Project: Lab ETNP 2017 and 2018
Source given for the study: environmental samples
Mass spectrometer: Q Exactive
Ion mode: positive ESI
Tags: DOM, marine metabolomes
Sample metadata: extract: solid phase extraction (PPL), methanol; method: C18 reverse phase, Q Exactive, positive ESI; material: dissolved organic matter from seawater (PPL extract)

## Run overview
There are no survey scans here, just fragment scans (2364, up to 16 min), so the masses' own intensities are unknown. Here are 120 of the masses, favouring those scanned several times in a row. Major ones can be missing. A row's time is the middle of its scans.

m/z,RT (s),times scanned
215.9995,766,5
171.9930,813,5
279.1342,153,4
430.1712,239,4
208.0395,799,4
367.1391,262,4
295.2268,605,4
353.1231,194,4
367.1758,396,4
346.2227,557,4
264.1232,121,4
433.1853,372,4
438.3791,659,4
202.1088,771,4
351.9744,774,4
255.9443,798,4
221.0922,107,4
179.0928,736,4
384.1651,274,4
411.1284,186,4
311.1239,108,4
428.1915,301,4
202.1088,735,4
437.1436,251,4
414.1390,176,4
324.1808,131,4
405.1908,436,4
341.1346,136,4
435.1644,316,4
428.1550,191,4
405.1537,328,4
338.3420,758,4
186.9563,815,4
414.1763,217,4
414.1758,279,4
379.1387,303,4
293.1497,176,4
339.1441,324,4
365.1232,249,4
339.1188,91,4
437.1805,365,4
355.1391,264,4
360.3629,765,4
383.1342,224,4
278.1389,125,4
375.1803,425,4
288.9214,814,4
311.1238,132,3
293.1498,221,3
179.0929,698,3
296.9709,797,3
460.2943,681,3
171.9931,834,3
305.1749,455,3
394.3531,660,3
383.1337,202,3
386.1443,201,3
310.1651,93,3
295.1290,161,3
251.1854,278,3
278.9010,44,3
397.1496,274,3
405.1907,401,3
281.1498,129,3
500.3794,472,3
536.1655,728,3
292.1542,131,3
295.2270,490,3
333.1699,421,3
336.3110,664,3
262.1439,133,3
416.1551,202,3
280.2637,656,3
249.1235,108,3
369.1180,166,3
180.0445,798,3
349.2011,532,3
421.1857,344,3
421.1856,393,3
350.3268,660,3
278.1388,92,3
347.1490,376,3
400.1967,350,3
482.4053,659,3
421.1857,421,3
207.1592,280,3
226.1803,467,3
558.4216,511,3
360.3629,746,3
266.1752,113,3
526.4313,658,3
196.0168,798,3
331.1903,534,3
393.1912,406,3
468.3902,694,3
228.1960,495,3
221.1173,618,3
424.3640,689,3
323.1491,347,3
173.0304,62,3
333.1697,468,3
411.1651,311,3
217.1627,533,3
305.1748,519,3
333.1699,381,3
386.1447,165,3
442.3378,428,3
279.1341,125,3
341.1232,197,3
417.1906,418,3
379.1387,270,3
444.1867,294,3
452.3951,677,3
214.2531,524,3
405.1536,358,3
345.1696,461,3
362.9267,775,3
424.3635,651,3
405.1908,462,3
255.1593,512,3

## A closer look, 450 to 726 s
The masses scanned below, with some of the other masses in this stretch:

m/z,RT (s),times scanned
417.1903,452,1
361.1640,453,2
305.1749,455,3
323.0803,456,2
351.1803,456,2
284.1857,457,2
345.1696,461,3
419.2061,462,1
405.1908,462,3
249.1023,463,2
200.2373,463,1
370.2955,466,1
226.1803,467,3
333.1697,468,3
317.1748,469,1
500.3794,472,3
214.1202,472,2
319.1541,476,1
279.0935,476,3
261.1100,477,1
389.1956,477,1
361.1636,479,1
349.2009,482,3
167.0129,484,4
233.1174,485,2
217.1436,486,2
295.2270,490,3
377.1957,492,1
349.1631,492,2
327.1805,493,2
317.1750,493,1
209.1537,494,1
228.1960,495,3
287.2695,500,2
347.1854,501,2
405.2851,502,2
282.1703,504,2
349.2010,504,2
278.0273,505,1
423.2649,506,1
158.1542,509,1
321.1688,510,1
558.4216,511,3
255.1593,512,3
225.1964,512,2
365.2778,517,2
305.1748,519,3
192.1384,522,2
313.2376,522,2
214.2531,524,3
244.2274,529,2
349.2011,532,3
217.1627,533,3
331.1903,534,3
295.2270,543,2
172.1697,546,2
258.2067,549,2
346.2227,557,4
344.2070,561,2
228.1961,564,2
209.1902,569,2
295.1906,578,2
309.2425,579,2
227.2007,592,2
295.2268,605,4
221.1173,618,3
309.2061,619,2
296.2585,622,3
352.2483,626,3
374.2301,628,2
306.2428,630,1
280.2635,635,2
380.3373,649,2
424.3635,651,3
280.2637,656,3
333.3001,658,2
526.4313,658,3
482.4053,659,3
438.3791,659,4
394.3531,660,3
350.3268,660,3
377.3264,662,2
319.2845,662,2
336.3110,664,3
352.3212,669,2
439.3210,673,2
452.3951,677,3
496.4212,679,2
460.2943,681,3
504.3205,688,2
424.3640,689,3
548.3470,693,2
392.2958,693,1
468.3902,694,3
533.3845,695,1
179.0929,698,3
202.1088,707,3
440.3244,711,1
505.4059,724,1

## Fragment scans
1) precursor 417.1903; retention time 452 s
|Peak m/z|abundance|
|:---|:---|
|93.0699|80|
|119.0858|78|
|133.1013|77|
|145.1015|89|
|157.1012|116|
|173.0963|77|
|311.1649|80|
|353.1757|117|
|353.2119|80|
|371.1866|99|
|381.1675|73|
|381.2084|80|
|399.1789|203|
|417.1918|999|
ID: Neutral losses: H2O to 399.1789. Best ion formula, uncertain: C23H29O7+.

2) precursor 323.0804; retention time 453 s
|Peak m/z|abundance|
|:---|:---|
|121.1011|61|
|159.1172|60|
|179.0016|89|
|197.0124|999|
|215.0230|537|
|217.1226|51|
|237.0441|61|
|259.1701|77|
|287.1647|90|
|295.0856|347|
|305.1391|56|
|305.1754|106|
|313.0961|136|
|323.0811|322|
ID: Neutral losses: CO to 295.0856. By mass alone: 159.1172 C12H15+, 121.1011 C9H13+. No confident formula. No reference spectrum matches.

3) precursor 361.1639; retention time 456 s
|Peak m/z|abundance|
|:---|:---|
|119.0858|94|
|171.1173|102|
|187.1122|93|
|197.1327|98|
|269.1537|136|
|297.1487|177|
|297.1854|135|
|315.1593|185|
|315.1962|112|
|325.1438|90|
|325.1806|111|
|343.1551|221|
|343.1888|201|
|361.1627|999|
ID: Neutral losses: 2 H2O to 325.1438, CH2O2 to 315.1593, CH2O2 + H2O to 297.1487. By mass alone: 171.1173 C13H15+, 119.0858 C9H11+. No confident formula. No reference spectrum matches.

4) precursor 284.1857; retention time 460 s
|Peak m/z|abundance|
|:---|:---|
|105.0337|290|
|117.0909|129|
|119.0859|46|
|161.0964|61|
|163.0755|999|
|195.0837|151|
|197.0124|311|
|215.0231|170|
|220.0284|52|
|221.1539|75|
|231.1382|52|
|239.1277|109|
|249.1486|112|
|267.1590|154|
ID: Neutral losses: NH3 to 267.1590, H2O + NH3 to 249.1486, C2H7N to 239.1277. Ion C15H26NO4+, likely [M+NH4]+ of C15H22O4; structure open. Some main peaks are unassigned, so the spectrum may be mixed.

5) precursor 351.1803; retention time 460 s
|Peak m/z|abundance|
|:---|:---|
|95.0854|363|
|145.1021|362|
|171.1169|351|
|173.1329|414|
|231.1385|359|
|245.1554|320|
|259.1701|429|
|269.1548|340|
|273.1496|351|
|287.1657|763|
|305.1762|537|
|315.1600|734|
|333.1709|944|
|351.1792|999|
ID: Neutral losses: H2O to 333.1709, 2 H2O to 315.1600, C6H12O6 to 171.1169. Ion C19H27O6+, likely [M+H]+ of C19H26O6; structure open.

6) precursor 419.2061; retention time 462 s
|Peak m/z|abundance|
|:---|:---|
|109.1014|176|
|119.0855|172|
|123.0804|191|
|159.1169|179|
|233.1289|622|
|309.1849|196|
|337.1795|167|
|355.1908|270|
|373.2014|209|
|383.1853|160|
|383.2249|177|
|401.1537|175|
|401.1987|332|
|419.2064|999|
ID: Neutral losses: 2 H2O to 383.1853, CH2O2 to 373.2014, CH2O2 + H2O to 355.1908. Best ion formula, uncertain: C23H31O7+.

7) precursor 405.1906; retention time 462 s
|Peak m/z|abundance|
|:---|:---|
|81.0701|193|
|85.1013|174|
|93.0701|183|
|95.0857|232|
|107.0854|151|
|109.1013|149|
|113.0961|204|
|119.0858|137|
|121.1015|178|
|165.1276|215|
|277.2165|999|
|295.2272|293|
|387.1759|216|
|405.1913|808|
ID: Ion C22H29O7+, likely [M+H]+ of C22H28O7; structure open.

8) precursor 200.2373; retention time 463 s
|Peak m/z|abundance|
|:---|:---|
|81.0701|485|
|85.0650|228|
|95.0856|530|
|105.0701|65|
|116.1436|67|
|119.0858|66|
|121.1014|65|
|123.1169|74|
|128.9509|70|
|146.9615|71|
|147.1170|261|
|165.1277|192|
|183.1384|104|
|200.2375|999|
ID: Best ion formula, uncertain: C13H30N+.

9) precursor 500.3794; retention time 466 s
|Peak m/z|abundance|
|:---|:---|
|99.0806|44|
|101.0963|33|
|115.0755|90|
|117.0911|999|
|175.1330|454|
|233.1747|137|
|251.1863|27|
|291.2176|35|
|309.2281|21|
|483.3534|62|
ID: [M+NH4]+ of C24H50O9, probably PPG (8), CC(O)COC(C)COC(C)COC(C)COC(C)COC(C)COC(C)COC(C)CO. Class: Organooxygen compounds.
Chance of each structure for C24H50O9 [M+NH4]+:
- PPG (8), CC(O)COC(C)COC(C)COC(C)COC(C)COC(C)COC(C)COC(C)CO 0.77
- OCCCOCCCOCCCOCCCOCCCOCCCOCCCOCCCO 0.05
- CC(O)COC(C)COC(C)COC(C)COCC(C)OCC(C)OCC(C)OCC(C)O 0.04
- other 0.14

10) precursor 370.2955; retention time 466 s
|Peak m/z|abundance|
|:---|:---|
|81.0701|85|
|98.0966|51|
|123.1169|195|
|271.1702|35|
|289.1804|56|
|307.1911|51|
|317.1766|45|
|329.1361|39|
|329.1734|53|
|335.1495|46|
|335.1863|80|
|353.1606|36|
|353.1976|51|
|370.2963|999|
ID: Ion formula C21H40NO4+; adduct and structure open.

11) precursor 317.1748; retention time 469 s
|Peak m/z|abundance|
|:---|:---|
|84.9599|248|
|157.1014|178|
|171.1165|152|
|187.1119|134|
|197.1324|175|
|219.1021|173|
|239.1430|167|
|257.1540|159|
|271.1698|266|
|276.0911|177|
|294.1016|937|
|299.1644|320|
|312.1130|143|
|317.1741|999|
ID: Neutral losses: H2O to 299.1644, CH2O2 to 271.1698, C2H4O2 to 257.1540, C6H10O4 to 171.1165. Ion formula C19H25O4+; adduct and structure open.

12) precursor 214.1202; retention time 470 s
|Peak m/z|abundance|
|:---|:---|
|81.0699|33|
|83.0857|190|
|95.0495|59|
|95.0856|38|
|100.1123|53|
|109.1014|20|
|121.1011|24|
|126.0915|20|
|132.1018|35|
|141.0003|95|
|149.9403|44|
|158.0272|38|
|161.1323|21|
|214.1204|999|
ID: [M+Na]+ of C12H17NO, probably DEET, CCN(CC)C(=O)c1cccc(C)c1. Class: Benzene and substituted derivatives. This ion alone may not settle the call.

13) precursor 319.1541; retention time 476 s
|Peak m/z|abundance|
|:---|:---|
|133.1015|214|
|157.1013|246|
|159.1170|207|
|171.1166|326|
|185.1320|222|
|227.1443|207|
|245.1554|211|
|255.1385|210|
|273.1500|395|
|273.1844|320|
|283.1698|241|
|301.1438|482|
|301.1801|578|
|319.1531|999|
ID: Neutral losses: H2O to 301.1438, CH2O2 + H2O to 255.1385, C6H10O5 to 157.1013. Ion formula C18H23O5+; adduct and structure open.

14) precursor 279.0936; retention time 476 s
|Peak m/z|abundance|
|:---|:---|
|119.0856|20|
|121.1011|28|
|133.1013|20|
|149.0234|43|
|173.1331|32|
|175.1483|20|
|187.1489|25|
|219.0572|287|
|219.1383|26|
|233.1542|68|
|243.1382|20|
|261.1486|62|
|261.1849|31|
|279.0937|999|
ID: Ion formula C18H16OP+; adduct and structure open.

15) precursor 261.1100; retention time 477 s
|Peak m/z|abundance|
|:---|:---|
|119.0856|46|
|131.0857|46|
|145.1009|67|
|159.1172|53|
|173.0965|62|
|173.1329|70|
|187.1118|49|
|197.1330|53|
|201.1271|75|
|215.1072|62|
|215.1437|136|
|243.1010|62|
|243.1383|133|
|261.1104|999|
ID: Ion C13H18NaO4+, likely [M+Na]+ of C13H18O4; structure open.

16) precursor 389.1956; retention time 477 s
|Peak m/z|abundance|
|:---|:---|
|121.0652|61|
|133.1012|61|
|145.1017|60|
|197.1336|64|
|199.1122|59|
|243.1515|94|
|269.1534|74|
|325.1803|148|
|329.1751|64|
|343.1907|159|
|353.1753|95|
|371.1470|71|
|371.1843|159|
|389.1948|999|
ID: Neutral losses: H2O to 371.1843, 2 H2O to 353.1753, CH2O2 to 343.1907, CH2O2 + H2O to 325.1803. Ion C22H29O6+, likely [M+H]+ of C22H28O6; structure open.
Chance of each structure for C22H28O6 [M+H]+:
- Quassin, COC1=CC(C)C2CC3OC(=O)CC4C(C)=C(OC)C(=O)C(C2(C)C1=O)C34C 0.16
- COC1=CC(C)C2CC3OC(=O)C=C4C(C)C5OCOC5C(C43C)C2(C)C1=O 0.11
- CC1(C)OC(=O)C=CC2(C)C1CC(=O)C1(C)C2CCC2(C)COC(=O)C3OC321 (in silico) 0.03
- other 0.70

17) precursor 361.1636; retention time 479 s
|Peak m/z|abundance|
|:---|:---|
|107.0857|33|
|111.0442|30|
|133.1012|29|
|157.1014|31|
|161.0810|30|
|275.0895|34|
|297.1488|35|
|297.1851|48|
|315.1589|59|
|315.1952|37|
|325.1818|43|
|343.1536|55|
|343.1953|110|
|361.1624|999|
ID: Neutral losses: H2O to 343.1536, CH2O2 to 315.1589, CH2O2 + H2O to 297.1488. By mass alone: 161.0810 C7H13O4+, 157.1014 C12H13+, 133.1012 C10H13+, 111.0442 C6H7O2+, 107.0857 C8H11+. No confident formula. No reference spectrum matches.

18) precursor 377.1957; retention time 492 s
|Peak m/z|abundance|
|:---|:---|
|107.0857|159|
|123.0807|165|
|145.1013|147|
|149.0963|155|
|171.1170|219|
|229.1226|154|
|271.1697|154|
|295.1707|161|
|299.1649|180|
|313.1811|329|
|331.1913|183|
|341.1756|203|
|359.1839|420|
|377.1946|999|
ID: Neutral losses: 2 H2O to 341.1756, CH2O2 to 331.1913. Ion C21H29O6+, likely [M+H]+ of C21H28O6; structure open. Class: Prenol lipids.

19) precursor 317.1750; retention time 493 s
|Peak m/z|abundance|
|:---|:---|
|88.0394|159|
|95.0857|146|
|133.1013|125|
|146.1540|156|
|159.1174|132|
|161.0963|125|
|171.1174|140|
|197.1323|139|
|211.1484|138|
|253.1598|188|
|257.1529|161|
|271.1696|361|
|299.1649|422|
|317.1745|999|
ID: Neutral losses: H2O to 299.1649, CH2O2 to 271.1696, C2H4O2 to 257.1529, CH2O2 + H2O to 253.1598. Ion C19H25O4+, likely [M+H]+ of C19H24O4; structure open.

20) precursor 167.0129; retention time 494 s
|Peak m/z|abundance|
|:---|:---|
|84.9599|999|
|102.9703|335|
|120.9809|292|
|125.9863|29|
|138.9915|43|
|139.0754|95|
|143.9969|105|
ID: Reads as inorganic or metal-containing ion.

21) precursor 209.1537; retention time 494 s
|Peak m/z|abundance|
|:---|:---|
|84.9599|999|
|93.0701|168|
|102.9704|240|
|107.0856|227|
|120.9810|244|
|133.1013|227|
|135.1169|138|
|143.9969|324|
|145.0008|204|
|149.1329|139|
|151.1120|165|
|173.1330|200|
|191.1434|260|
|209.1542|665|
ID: Neutral losses: H2O to 191.1434, 2 H2O to 173.1330, C2H4O2 to 149.1329. Ion formula C13H21O2+; adduct and structure open. This scan alone may not settle the call.

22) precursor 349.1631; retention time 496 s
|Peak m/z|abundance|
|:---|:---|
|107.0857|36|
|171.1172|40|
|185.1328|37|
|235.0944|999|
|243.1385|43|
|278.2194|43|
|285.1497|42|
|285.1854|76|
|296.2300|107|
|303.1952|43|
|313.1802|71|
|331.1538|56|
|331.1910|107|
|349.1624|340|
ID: Best ion formula, uncertain: C17H26NaO6+.

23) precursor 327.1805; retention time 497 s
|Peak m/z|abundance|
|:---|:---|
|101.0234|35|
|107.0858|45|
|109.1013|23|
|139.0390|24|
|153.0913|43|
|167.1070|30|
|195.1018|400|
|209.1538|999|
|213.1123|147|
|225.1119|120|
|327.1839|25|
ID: Ion C17H27O6+, likely [M+H]+ of C17H26O6; structure open.

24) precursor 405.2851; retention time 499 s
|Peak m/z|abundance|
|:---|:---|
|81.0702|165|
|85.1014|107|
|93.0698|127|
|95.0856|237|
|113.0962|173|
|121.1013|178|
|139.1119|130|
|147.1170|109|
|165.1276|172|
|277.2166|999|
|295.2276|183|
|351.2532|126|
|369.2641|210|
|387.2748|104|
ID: Neutral losses: H2O to 387.2748, 2 H2O to 369.2641, 3 H2O to 351.2532. Tentatively the lipid MG 18:1;O3 (C21H40O7, [M+H]+).

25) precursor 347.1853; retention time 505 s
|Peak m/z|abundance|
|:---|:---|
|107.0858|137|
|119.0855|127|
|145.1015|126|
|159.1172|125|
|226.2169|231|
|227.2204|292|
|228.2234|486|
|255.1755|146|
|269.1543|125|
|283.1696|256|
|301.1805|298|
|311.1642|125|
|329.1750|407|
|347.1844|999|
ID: Neutral losses: H2O to 329.1750, 2 H2O to 311.1642, CH2O2 to 301.1805, CH2O2 + H2O to 283.1696. Ion formula C20H27O5+; adduct and structure open.

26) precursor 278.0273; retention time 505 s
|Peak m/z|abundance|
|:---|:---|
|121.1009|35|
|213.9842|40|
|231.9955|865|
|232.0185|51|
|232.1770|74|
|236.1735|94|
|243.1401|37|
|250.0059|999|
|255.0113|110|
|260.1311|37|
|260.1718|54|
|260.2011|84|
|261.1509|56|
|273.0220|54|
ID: Reads as metal adduct ion.

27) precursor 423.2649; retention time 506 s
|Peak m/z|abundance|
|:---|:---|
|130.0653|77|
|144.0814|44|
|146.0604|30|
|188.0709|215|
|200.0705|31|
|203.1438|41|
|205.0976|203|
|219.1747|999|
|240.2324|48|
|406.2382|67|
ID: [M+H]+ of C26H34N2O3, probably CC(C)(C)c1cc(CNC(Cc2c[nH]c3ccccc23)C(=O)O)cc(C(C)(C)C)c1O. Class: Carboxylic acids and derivatives.
Chance of each structure for C26H34N2O3 [M+H]+:
- CC(C)(C)c1cc(CNC(Cc2c[nH]c3ccccc23)C(=O)O)cc(C(C)(C)C)c1O 0.72
- other 0.28

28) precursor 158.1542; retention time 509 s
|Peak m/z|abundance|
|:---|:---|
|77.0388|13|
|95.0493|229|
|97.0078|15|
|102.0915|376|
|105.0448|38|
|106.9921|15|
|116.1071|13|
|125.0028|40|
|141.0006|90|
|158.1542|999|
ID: Neutral losses: C4H8 to 102.0915. Ion C9H20NO+, likely [M+H]+ of C9H19NO; structure open.

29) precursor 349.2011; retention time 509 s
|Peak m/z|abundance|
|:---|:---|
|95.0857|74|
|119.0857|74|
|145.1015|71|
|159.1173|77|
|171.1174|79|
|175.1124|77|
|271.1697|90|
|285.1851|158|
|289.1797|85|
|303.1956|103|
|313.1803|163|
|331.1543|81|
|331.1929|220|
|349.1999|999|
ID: Neutral losses: 2 H2O to 313.1803, CH2O2 to 303.1956, C2H4O2 to 289.1797, CH2O2 + H2O to 285.1851. Ion C20H29O5+, likely [M+H]+ of C20H28O5; structure open.

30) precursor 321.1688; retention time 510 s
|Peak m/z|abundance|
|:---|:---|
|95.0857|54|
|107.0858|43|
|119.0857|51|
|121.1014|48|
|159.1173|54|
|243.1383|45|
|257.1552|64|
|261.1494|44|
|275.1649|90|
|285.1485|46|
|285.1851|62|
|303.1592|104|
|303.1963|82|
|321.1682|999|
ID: Neutral losses: H2O to 303.1592, 2 H2O to 285.1485. Ion C18H25O5+, likely [M+H]+ of C18H24O5; structure open.

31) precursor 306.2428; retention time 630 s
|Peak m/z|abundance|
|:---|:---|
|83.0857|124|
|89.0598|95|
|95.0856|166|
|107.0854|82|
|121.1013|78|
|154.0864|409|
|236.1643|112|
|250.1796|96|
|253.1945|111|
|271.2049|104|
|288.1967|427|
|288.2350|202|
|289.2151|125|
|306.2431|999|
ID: Neutral losses: H2O + NH3 to 271.2049, C4H8 to 250.1796. Ion formula C19H32NO2+; adduct and structure open.

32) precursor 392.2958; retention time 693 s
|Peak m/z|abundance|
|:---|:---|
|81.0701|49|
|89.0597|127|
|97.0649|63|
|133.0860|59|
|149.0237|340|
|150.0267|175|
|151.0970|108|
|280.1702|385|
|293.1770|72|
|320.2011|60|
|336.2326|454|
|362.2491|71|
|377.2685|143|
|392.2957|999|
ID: Neutral losses: C4H8 to 336.2326. By mass alone: 151.0970 C6H15O4+, 133.0860 C6H13O3+, 97.0649 C6H9O+, 89.0597 C4H9O2+, 81.0701 C6H9+. Commonly read as 89.0597 (polyethylene glycol unit), though other structures fit. No confident formula. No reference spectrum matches.

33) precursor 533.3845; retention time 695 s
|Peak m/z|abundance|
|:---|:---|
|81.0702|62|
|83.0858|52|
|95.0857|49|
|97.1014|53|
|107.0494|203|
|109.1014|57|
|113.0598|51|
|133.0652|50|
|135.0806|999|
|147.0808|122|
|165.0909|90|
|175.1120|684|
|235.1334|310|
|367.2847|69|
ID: Best ion formula, uncertain: C32H53O6+.

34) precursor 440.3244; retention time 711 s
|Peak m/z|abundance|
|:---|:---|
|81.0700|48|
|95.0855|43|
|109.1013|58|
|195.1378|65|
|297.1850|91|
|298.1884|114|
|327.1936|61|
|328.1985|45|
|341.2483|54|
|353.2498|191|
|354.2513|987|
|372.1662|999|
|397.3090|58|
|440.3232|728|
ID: Best ion formula, uncertain: C29H43O3+. The selected precursor is its M+1 isotope peak.

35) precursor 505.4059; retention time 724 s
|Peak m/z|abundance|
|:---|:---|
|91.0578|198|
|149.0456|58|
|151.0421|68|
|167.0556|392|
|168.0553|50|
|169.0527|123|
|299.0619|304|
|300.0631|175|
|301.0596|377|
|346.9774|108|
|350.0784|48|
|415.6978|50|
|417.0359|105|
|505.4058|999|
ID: Reads as siloxane background ion.

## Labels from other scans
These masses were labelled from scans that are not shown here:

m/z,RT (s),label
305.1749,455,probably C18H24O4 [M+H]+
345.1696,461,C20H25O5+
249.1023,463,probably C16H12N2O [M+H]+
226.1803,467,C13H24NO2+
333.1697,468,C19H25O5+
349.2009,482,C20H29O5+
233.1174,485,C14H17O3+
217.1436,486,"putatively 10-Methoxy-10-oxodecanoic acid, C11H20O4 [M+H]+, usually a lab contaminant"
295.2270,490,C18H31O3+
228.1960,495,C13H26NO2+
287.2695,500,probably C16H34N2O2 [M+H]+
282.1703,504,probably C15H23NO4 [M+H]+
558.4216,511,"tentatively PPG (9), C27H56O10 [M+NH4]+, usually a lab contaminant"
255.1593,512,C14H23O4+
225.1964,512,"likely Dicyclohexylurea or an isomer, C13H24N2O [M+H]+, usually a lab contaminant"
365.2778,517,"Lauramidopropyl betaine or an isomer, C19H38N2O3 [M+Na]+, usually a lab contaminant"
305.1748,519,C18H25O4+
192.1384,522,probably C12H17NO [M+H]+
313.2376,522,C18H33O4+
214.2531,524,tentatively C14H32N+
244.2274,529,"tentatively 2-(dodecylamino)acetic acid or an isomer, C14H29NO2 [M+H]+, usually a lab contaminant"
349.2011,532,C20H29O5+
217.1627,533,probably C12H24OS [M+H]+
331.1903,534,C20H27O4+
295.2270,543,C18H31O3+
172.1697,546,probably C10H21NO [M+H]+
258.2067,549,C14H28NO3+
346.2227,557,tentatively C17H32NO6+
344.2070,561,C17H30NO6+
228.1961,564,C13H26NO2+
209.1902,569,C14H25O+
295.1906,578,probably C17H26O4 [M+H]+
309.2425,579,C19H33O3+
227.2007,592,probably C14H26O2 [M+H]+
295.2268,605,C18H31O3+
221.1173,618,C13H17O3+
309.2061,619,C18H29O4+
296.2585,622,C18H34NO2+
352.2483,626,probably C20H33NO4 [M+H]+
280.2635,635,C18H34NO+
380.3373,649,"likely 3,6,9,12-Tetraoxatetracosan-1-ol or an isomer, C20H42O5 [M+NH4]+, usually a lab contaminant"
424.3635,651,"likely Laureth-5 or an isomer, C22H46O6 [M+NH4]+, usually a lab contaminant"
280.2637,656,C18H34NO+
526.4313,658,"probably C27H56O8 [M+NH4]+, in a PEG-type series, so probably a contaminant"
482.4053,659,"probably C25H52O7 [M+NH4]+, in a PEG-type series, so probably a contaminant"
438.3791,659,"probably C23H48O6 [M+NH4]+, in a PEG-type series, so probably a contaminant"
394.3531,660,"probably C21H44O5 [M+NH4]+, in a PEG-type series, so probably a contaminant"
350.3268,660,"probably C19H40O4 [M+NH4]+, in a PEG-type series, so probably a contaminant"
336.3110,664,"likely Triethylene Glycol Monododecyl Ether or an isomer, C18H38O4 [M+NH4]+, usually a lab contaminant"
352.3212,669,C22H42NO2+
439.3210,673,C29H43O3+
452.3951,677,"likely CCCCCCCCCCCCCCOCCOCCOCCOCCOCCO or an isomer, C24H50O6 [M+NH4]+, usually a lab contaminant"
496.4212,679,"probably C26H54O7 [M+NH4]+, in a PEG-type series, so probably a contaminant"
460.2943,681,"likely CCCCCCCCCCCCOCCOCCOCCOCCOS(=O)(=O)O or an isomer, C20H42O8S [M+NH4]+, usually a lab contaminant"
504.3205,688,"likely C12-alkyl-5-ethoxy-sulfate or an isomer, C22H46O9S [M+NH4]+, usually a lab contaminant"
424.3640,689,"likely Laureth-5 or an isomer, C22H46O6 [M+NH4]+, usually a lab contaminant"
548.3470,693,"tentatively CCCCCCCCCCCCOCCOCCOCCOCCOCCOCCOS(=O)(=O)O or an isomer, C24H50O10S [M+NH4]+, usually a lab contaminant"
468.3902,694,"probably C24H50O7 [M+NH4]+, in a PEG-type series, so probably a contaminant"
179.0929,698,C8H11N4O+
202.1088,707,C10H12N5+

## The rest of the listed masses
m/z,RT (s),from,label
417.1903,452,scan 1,tentatively C23H29O7+
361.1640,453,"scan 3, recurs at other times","unassigned (perhaps background, or a peak's tail)"
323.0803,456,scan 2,unassigned
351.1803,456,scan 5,probably C19H26O6 [M+H]+
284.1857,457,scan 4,probably C15H22O4 [M+NH4]+ (the spectrum may be mixed)
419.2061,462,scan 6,tentatively C23H31O7+
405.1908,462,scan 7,probably C22H28O7 [M+H]+
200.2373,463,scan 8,tentatively C13H30N+
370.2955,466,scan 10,probably C21H40NO4+
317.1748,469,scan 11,C19H25O4+
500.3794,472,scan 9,"likely PPG (8), C24H50O9 [M+NH4]+, usually a lab contaminant"
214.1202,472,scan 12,"likely DEET, C12H17NO [M+Na]+"
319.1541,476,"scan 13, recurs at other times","C18H23O5+ (perhaps background, or a peak's tail)"
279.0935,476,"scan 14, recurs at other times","probably C18H16OP+ (perhaps background, or a peak's tail)"
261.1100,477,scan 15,probably C13H18O4 [M+Na]+
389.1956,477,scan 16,probably C22H28O6 [M+H]+
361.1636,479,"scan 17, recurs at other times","unassigned (perhaps background, or a peak's tail)"
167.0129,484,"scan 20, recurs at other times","probably an inorganic or metal-containing ion (perhaps background, or a peak's tail)"
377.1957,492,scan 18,probably C21H28O6 [M+H]+
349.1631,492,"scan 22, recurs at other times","tentatively C17H26NaO6+ (perhaps background, or a peak's tail)"
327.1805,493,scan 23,probably C17H26O6 [M+H]+
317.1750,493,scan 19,probably C19H24O4 [M+H]+
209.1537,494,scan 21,probably C13H21O2+
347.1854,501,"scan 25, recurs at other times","C20H27O5+ (perhaps background, or a peak's tail)"
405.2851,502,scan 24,"tentatively MG 18:1;O3, C21H40O7 [M+H]+"
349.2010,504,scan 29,probably C20H28O5 [M+H]+
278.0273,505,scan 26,probably a metal adduct ion
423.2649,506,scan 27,"likely CC(C)(C)c1cc(CNC(Cc2c[nH]c3ccccc23)C(=O)O)cc(C(C)(C)C)c1O, C26H34N2O3 [M+H]+"
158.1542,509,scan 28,probably C9H19NO [M+H]+
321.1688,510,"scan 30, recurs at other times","probably C18H24O5 [M+H]+ (perhaps background, or a peak's tail)"
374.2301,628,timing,probably [M+Na]+ of the molecule that gives 352.2483 (C20H33NO4)
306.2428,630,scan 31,C19H32NO2+
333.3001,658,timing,"probably [M+H]+ of the molecule that gives 350.3268 (C19H40O4), in a PEG-type series, so probably a contaminant"
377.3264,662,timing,"probably [M+H]+ of the molecule that gives 394.3531 (C21H44O5), in a PEG-type series, so probably a contaminant"
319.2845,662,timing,"probably [M+H]+ of the molecule that gives 336.3110 (likely Triethylene Glycol Monododecyl Ether or an isomer), usually a lab contaminant"
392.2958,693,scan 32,unassigned
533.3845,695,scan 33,tentatively C32H53O6+
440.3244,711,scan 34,perhaps an isotope peak of C29H43O3+
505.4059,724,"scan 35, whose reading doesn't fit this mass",unassigned

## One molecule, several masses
- At 626 s, 2 masses probably come from one molecule, C20H33NO4: 352.2483 [M+H]+ and 374.2301 [M+Na]+.
- At 660 s, 2 masses probably come from one molecule, C21H44O5, in a PEG-type series, so probably a contaminant: 394.3531 [M+NH4]+ and 377.3264 [M+H]+.
- At 660 s, 2 masses probably come from one molecule, C19H40O4, in a PEG-type series, so probably a contaminant: 350.3268 [M+NH4]+ and 333.3001 [M+H]+.
- At 664 s, 2 masses probably come from one molecule, likely Triethylene Glycol Monododecyl Ether or an isomer (C18H38O4), usually a lab contaminant: 336.3110 [M+NH4]+ and 319.2845 [M+H]+.